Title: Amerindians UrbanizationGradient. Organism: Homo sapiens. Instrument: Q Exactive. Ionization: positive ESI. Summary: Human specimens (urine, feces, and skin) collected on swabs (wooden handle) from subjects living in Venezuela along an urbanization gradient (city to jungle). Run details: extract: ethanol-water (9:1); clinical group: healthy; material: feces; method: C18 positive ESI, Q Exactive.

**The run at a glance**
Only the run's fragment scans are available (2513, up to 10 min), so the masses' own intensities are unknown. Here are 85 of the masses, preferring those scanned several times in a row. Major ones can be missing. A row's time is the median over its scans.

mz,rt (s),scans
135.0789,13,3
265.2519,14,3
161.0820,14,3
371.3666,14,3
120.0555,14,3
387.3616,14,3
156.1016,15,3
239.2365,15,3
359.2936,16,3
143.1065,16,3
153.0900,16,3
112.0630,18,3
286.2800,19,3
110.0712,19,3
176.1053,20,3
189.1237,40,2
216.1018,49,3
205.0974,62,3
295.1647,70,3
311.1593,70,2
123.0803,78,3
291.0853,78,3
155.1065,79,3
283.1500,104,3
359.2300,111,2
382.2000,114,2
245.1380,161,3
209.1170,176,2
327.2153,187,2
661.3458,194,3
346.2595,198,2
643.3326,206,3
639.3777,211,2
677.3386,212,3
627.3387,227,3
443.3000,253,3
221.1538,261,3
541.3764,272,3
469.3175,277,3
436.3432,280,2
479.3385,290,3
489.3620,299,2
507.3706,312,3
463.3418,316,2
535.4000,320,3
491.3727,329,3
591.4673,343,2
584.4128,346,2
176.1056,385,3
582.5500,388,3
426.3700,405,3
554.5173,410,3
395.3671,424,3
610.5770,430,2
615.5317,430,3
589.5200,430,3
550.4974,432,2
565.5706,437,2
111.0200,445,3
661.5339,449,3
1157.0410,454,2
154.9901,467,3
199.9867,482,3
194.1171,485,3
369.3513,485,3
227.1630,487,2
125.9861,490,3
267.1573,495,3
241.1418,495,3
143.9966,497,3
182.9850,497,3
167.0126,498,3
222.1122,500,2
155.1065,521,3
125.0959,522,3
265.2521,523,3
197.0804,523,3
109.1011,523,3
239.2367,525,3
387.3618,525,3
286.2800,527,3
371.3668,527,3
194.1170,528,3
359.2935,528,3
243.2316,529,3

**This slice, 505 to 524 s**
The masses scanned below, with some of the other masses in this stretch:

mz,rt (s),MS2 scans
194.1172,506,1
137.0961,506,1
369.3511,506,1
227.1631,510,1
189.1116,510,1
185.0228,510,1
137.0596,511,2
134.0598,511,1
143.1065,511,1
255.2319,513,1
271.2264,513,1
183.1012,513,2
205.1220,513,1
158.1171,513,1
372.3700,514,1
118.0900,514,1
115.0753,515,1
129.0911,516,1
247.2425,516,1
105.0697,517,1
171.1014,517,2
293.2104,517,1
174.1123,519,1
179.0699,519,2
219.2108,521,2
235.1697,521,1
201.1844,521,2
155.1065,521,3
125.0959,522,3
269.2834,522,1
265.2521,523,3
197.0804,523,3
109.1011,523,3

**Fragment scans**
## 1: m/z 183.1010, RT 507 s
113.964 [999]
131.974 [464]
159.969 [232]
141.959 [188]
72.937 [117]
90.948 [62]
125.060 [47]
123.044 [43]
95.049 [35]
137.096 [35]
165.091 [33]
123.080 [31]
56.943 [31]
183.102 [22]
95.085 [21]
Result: Composition C10H15O3+; not identified further. This scan alone may not settle the call. Much of the strong signal is not assigned to this ion.

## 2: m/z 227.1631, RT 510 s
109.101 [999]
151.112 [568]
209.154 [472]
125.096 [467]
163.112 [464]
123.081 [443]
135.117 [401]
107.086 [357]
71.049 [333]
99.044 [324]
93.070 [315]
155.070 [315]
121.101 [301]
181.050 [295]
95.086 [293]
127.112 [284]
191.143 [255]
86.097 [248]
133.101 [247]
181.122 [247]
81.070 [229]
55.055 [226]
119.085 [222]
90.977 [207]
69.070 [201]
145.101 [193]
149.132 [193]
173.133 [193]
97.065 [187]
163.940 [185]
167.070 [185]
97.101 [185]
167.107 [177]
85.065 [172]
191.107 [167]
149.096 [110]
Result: Mass differences fit H2O to 209.154, 2 H2O to 191.143, C2H6O to 181.122, 3 H2O to 173.133. By mass alone: 149.132 C11H17+, 109.101 C8H13+, 107.086 C8H11+, 97.101 C7H13+, 95.086 C7H11+, 93.070 C7H9+, 81.070 C6H9+, 69.070 C5H9+, 55.055 C4H7+. No formula scored well. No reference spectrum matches.

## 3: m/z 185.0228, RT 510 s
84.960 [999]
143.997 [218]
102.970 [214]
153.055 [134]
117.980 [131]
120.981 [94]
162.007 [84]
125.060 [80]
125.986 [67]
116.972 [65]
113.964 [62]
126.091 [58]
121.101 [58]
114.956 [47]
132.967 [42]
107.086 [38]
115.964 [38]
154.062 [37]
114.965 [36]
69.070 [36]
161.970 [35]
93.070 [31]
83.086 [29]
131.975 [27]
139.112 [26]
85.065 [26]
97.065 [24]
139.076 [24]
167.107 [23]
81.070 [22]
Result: Likely calcium adduct ion: CaC6H8N3Na+. Estimated probability 0.73.

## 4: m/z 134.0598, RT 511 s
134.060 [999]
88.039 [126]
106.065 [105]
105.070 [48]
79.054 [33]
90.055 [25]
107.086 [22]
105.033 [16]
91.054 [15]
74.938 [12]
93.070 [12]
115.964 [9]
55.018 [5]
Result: Likely formula C8H7NO ([M+H]+, ion C8H8NO+).

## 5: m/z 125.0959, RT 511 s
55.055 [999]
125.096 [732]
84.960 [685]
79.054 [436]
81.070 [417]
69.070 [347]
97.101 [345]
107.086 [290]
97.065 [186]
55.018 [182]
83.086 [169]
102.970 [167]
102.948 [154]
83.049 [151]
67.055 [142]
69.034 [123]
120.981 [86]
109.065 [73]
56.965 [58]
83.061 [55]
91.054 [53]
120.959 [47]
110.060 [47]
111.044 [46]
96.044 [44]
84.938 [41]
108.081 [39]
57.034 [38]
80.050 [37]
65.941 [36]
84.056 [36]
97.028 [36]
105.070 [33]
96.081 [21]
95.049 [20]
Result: Likely formula C8H12O ([M+H]+, ion C8H13O+). Estimated probability 0.77.
Assigned peaks: 55.018: C3H3O+ (loss of C5H10); 55.055: C4H7+ (loss of C4H6O); 67.055: C5H7+ (loss of C3H6O); 69.034: C4H5O+ (loss of C4H8); 69.070: C5H9+ (loss of C3H4O); 79.054: C6H7+ (loss of C2H6O); 81.070: C6H9+ (loss of C2H4O); 83.049: C5H7O+ (loss of C3H6); 83.086: C6H11+ (loss of C2H2O); 91.054: C7H7+; 97.065: C6H9O+ (loss of C2H4); 97.101: C7H13+ (loss of CO); 107.086: C8H11+ (loss of H2O); 109.065: C7H9O+ (loss of CH4); 125.096: C8H13O+ precursor

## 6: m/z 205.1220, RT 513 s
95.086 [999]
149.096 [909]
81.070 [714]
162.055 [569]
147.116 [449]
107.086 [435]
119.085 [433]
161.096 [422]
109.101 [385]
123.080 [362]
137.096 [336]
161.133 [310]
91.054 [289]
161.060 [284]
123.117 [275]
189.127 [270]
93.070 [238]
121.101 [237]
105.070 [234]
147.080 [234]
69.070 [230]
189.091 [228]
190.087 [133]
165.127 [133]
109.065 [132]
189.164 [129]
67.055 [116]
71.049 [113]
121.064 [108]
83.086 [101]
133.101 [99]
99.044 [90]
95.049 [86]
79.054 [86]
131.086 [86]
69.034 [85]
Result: Composition C13H17O2+; not identified further. This scan alone may not settle the call. Estimated probability 0.93.
Assigned peaks: 67.055: C5H7+ (loss of C8H10O2); 69.034: C4H5O+ (loss of C9H12O); 69.070: C5H9+ (loss of C8H8O2); 71.049: C4H7O+ (loss of C9H10O); 79.054: C6H7+ (loss of C7H10O2); 81.070: C6H9+ (loss of C7H8O2); 83.086: C6H11+ (loss of C7H6O2); 91.054: C7H7+ (loss of C6H10O2); 93.070: C7H9+ (loss of C6H8O2); 95.049: C6H7O+ (loss of C7H10O); 95.086: C7H11+ (loss of C6H6O2); 99.044: C5H7O2+ (loss of C8H10); 105.070: C8H9+ (loss of C5H8O2); 107.086: C8H11+ (loss of C5H6O2); 109.065: C7H9O+ (loss of C6H8O); 109.101: C8H13+ (loss of C5H4O2); 119.085: C9H11+ (loss of C4H6O2); 121.064: C8H9O+ (loss of C5H8O); 123.080: C8H11O+ (loss of C5H6O); 123.117: C9H15+ (loss of C4H2O2); 131.086: C10H11+ (loss of C3H6O2); 137.096: C9H13O+ (loss of C4H4O); 147.080: C10H11O+ (loss of C3H6O); 147.116: C11H15+ (loss of C2H2O2); 149.096: C10H13O+ (loss of C3H4O); 161.060: C10H9O2+ (loss of C3H8); 161.096: C11H13O+ (loss of C2H4O); 161.133: C12H17+ (loss of CO2); 189.091: C12H13O2+ (loss of CH4)
Structure candidates, most likely first: 2-Hydroxyibuprofen, CC(C(=O)O)c1ccc(CC(C)(C)O)cc1 as [M+H-H2O]+ (23%); 3-Isovalidene-3alpha,4-dihydrophthalide, CC(C)CC=C1OC(=O)C2=CC=CCC12 as [M+H]+ (4%); none of these (73%)

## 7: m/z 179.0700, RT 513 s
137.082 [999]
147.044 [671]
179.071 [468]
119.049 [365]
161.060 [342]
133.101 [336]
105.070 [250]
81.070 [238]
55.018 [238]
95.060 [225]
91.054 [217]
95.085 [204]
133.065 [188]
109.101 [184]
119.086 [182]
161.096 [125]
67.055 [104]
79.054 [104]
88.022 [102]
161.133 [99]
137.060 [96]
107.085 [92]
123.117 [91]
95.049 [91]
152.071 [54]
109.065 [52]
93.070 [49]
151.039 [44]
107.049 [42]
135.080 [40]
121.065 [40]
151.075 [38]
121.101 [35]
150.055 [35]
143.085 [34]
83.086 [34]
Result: Composition C10H11O3+; not identified further. Estimated probability 1.00.
Assigned peaks: 55.018: C3H3O+ (loss of C7H8O2); 67.055: C5H7+ (loss of C5H4O3); 79.054: C6H7+ (loss of C4H4O3); 81.070: C6H9+ (loss of C4H2O3); 91.054: C7H7+ (loss of C3H4O3); 93.070: C7H9+ (loss of C3H2O3); 95.049: C6H7O+ (loss of C4H4O2); 95.085: C7H11+ (loss of C3O3); 105.070: C8H9+ (loss of C2H2O3); 107.049: C7H7O+ (loss of C3H4O2); 107.085: C8H11+ (loss of C2O3); 109.065: C7H9O+ (loss of C3H2O2); 119.049: C8H7O+ (loss of C2H4O2); 133.065: C9H9O+ (loss of CH2O2); 135.080: C9H11O+ (loss of CO2); 137.060: C8H9O2+ (loss of C2H2O); 147.044: C9H7O2+ (loss of CH4O); 151.039: C8H7O3+ (loss of C2H4); 161.060: C10H9O2+ (loss of H2O); 179.071: C10H11O3+ precursor

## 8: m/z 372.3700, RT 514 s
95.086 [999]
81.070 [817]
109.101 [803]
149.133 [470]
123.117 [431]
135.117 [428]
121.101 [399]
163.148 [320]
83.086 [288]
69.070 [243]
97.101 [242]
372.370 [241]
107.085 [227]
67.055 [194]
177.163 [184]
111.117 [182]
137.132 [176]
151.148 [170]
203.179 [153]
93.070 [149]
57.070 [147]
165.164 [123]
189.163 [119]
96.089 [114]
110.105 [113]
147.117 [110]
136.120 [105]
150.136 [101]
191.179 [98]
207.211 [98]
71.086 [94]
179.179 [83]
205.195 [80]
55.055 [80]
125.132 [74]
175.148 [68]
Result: Tentative composition C27H47+. What was isolated is the M+1 isotope of that ion. Estimated probability 0.85.

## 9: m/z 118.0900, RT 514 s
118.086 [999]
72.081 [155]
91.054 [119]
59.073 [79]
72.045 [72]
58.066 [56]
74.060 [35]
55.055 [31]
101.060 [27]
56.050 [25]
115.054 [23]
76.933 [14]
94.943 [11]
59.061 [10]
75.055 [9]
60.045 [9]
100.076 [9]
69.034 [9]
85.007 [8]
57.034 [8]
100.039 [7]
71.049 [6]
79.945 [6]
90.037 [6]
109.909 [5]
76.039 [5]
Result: No formula scored well. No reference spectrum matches.

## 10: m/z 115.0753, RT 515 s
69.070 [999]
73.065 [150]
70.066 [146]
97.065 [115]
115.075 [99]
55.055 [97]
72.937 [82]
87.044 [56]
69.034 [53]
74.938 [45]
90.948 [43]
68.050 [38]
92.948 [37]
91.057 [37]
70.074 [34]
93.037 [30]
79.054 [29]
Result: Mass differences fit H2O to 97.065, C2H2O to 73.065, CH2O2 to 69.070. By mass alone: 87.044 C4H7O2+, 70.066 C4H8N+, 69.070 C5H9+, 55.055 C4H7+. No formula scored well. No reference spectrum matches.

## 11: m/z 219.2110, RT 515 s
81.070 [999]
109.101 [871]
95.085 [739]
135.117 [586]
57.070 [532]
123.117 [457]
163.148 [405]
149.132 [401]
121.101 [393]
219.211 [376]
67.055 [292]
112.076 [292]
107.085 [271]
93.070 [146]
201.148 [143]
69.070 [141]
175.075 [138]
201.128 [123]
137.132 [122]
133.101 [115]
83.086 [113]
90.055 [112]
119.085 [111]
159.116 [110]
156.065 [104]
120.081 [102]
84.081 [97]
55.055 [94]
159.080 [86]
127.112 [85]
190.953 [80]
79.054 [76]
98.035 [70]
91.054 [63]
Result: Mass differences fit C4H8 to 163.148. By mass alone: 163.148 C12H19+, 149.132 C11H17+, 137.132 C10H17+, 123.117 C9H15+, 119.085 C9H11+, 109.101 C8H13+, 107.085 C8H11+, 95.085 C7H11+, 93.070 C7H9+, 91.054 C7H7+, 83.086 C6H11+, 81.070 C6H9+, 79.054 C6H7+, 69.070 C5H9+, 67.055 C5H7+, 57.070 C4H9+, 55.055 C4H7+. No formula scored well. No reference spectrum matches.

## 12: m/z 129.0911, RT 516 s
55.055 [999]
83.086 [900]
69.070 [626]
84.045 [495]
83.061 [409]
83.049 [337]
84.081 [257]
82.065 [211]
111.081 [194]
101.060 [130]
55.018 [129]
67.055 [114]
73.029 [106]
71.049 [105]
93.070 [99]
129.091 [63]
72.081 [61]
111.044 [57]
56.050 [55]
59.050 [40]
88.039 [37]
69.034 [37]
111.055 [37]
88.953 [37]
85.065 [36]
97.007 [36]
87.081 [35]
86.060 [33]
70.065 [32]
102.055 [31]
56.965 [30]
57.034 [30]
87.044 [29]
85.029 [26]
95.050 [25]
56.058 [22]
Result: Mass differences fit H2O to 111.081, CH2O2 to 83.086, C2H6O to 83.049, C2H4O2 to 69.070. By mass alone: 84.081 C5H10N+, 84.045 C4H6NO+, 83.086 C6H11+, 83.061 C4H7N2+, 82.065 C5H8N+, 73.029 C3H5O2+, 72.081 C4H10N+, 69.070 C5H9+, 67.055 C5H7+, 56.050 C3H6N+, 55.055 C4H7+, 55.018 C3H3O+. No formula scored well. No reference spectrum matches.

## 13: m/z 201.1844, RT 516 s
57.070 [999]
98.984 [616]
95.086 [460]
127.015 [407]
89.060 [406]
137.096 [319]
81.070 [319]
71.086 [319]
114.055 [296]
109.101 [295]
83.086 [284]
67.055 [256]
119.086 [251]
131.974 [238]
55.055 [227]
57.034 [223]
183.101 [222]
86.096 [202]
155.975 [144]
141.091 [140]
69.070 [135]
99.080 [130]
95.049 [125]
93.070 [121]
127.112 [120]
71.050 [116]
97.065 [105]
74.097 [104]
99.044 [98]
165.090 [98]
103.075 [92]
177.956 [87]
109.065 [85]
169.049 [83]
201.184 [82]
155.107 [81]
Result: By mass alone: 89.060 C4H9O2+, 83.086 C6H11+, 71.086 C5H11+, 69.070 C5H9+, 57.070 C4H9+, 57.034 C3H5O+, 55.055 C4H7+. No formula scored well. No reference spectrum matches.

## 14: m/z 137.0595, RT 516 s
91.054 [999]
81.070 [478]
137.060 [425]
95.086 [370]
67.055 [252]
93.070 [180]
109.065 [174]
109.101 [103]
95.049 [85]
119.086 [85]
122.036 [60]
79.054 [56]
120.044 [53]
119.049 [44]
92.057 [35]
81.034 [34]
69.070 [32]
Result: Likely formula C8H8O2 ([M+H]+, ion C8H9O2+). Estimated probability 0.80.
Assigned peaks: 67.055: C5H7+ (loss of C3H2O2); 79.054: C6H7+ (loss of C2H2O2); 81.070: C6H9+ (loss of C2O2); 91.054: C7H7+ (loss of CH2O2); 93.070: C7H9+ (loss of CO2); 95.049: C6H7O+ (loss of C2H2O); 109.065: C7H9O+ (loss of CO); 119.049: C8H7O+ (loss of H2O); 137.060: C8H9O2+ precursor
Structure candidates for C8H8O2 [M+H]+, most likely first: 4-ethylcyclohexa-3,5-diene-1,2-dione, CCC1=CC(=O)C(=O)C=C1 (5%); 3-ethylcyclohexa-3,5-diene-1,2-dione, CCC1=CC=CC(=O)C1=O (5%); 2,6-Dimethylbenzoquinone, CC1=CC(=O)C=C(C)C1=O (4%); none of these (86%)

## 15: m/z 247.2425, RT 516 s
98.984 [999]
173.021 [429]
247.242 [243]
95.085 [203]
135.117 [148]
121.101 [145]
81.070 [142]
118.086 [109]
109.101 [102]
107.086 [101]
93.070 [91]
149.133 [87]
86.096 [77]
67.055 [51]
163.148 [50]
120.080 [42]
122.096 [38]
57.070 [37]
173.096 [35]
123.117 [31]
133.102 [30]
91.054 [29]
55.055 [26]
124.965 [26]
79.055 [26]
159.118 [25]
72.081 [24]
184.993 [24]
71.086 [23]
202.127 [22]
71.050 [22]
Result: Composition C18H31+; not identified further. Much of the strong signal is not assigned to this ion.

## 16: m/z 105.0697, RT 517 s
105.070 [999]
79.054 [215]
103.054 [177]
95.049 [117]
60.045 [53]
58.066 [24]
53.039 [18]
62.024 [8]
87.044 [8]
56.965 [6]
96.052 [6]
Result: Composition C8H9+; not identified further. This scan alone may not settle the call.

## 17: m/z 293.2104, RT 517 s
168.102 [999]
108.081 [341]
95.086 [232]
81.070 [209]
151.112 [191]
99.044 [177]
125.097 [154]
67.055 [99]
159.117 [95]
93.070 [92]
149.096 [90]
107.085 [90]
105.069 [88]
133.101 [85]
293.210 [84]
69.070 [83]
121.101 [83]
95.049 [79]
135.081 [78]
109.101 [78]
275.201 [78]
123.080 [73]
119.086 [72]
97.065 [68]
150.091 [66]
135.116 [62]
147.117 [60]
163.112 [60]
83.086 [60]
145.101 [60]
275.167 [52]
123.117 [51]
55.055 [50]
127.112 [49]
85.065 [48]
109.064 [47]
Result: Composition C18H29O3+; not identified further. Much of the strong signal is not assigned to this ion.

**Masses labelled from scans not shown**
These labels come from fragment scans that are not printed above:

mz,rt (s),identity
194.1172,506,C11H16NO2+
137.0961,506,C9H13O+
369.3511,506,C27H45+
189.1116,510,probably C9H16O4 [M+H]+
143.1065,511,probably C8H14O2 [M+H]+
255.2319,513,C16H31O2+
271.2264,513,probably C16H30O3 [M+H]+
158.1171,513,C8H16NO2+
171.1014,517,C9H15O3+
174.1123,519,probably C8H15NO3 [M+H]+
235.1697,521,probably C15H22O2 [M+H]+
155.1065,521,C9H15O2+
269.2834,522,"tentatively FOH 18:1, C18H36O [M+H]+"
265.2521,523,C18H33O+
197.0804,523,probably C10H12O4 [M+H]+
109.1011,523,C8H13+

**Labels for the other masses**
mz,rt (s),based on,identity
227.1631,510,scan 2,unassigned
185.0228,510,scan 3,probably a calcium adduct ion
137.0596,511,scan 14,probably C8H8O2 [M+H]+
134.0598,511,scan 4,probably C8H7NO [M+H]+
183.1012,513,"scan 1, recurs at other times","probably C10H15O3+ (the spectrum may be mixed) (perhaps background, or a peak's tail)"
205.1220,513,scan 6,probably C13H17O2+
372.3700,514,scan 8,perhaps an isotope peak of C27H47+
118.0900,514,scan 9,unassigned
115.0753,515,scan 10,unassigned
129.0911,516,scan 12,unassigned
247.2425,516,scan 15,probably C18H31+ (the spectrum may be mixed)
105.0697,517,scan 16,probably C8H9+
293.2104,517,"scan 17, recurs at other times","probably C18H29O3+ (the spectrum may be mixed) (perhaps background, or a peak's tail)"
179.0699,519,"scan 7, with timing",probably [M+H-H2O]+ of the molecule that gives 197.0804 (C10H12O4)
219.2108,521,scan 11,unassigned
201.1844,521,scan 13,unassigned
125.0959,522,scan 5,probably C8H12O [M+H]+

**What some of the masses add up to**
- At 523 s, 2 masses probably come from one molecule, C10H12O4: 197.0804 [M+H]+ and 179.0699 [M+H-H2O]+.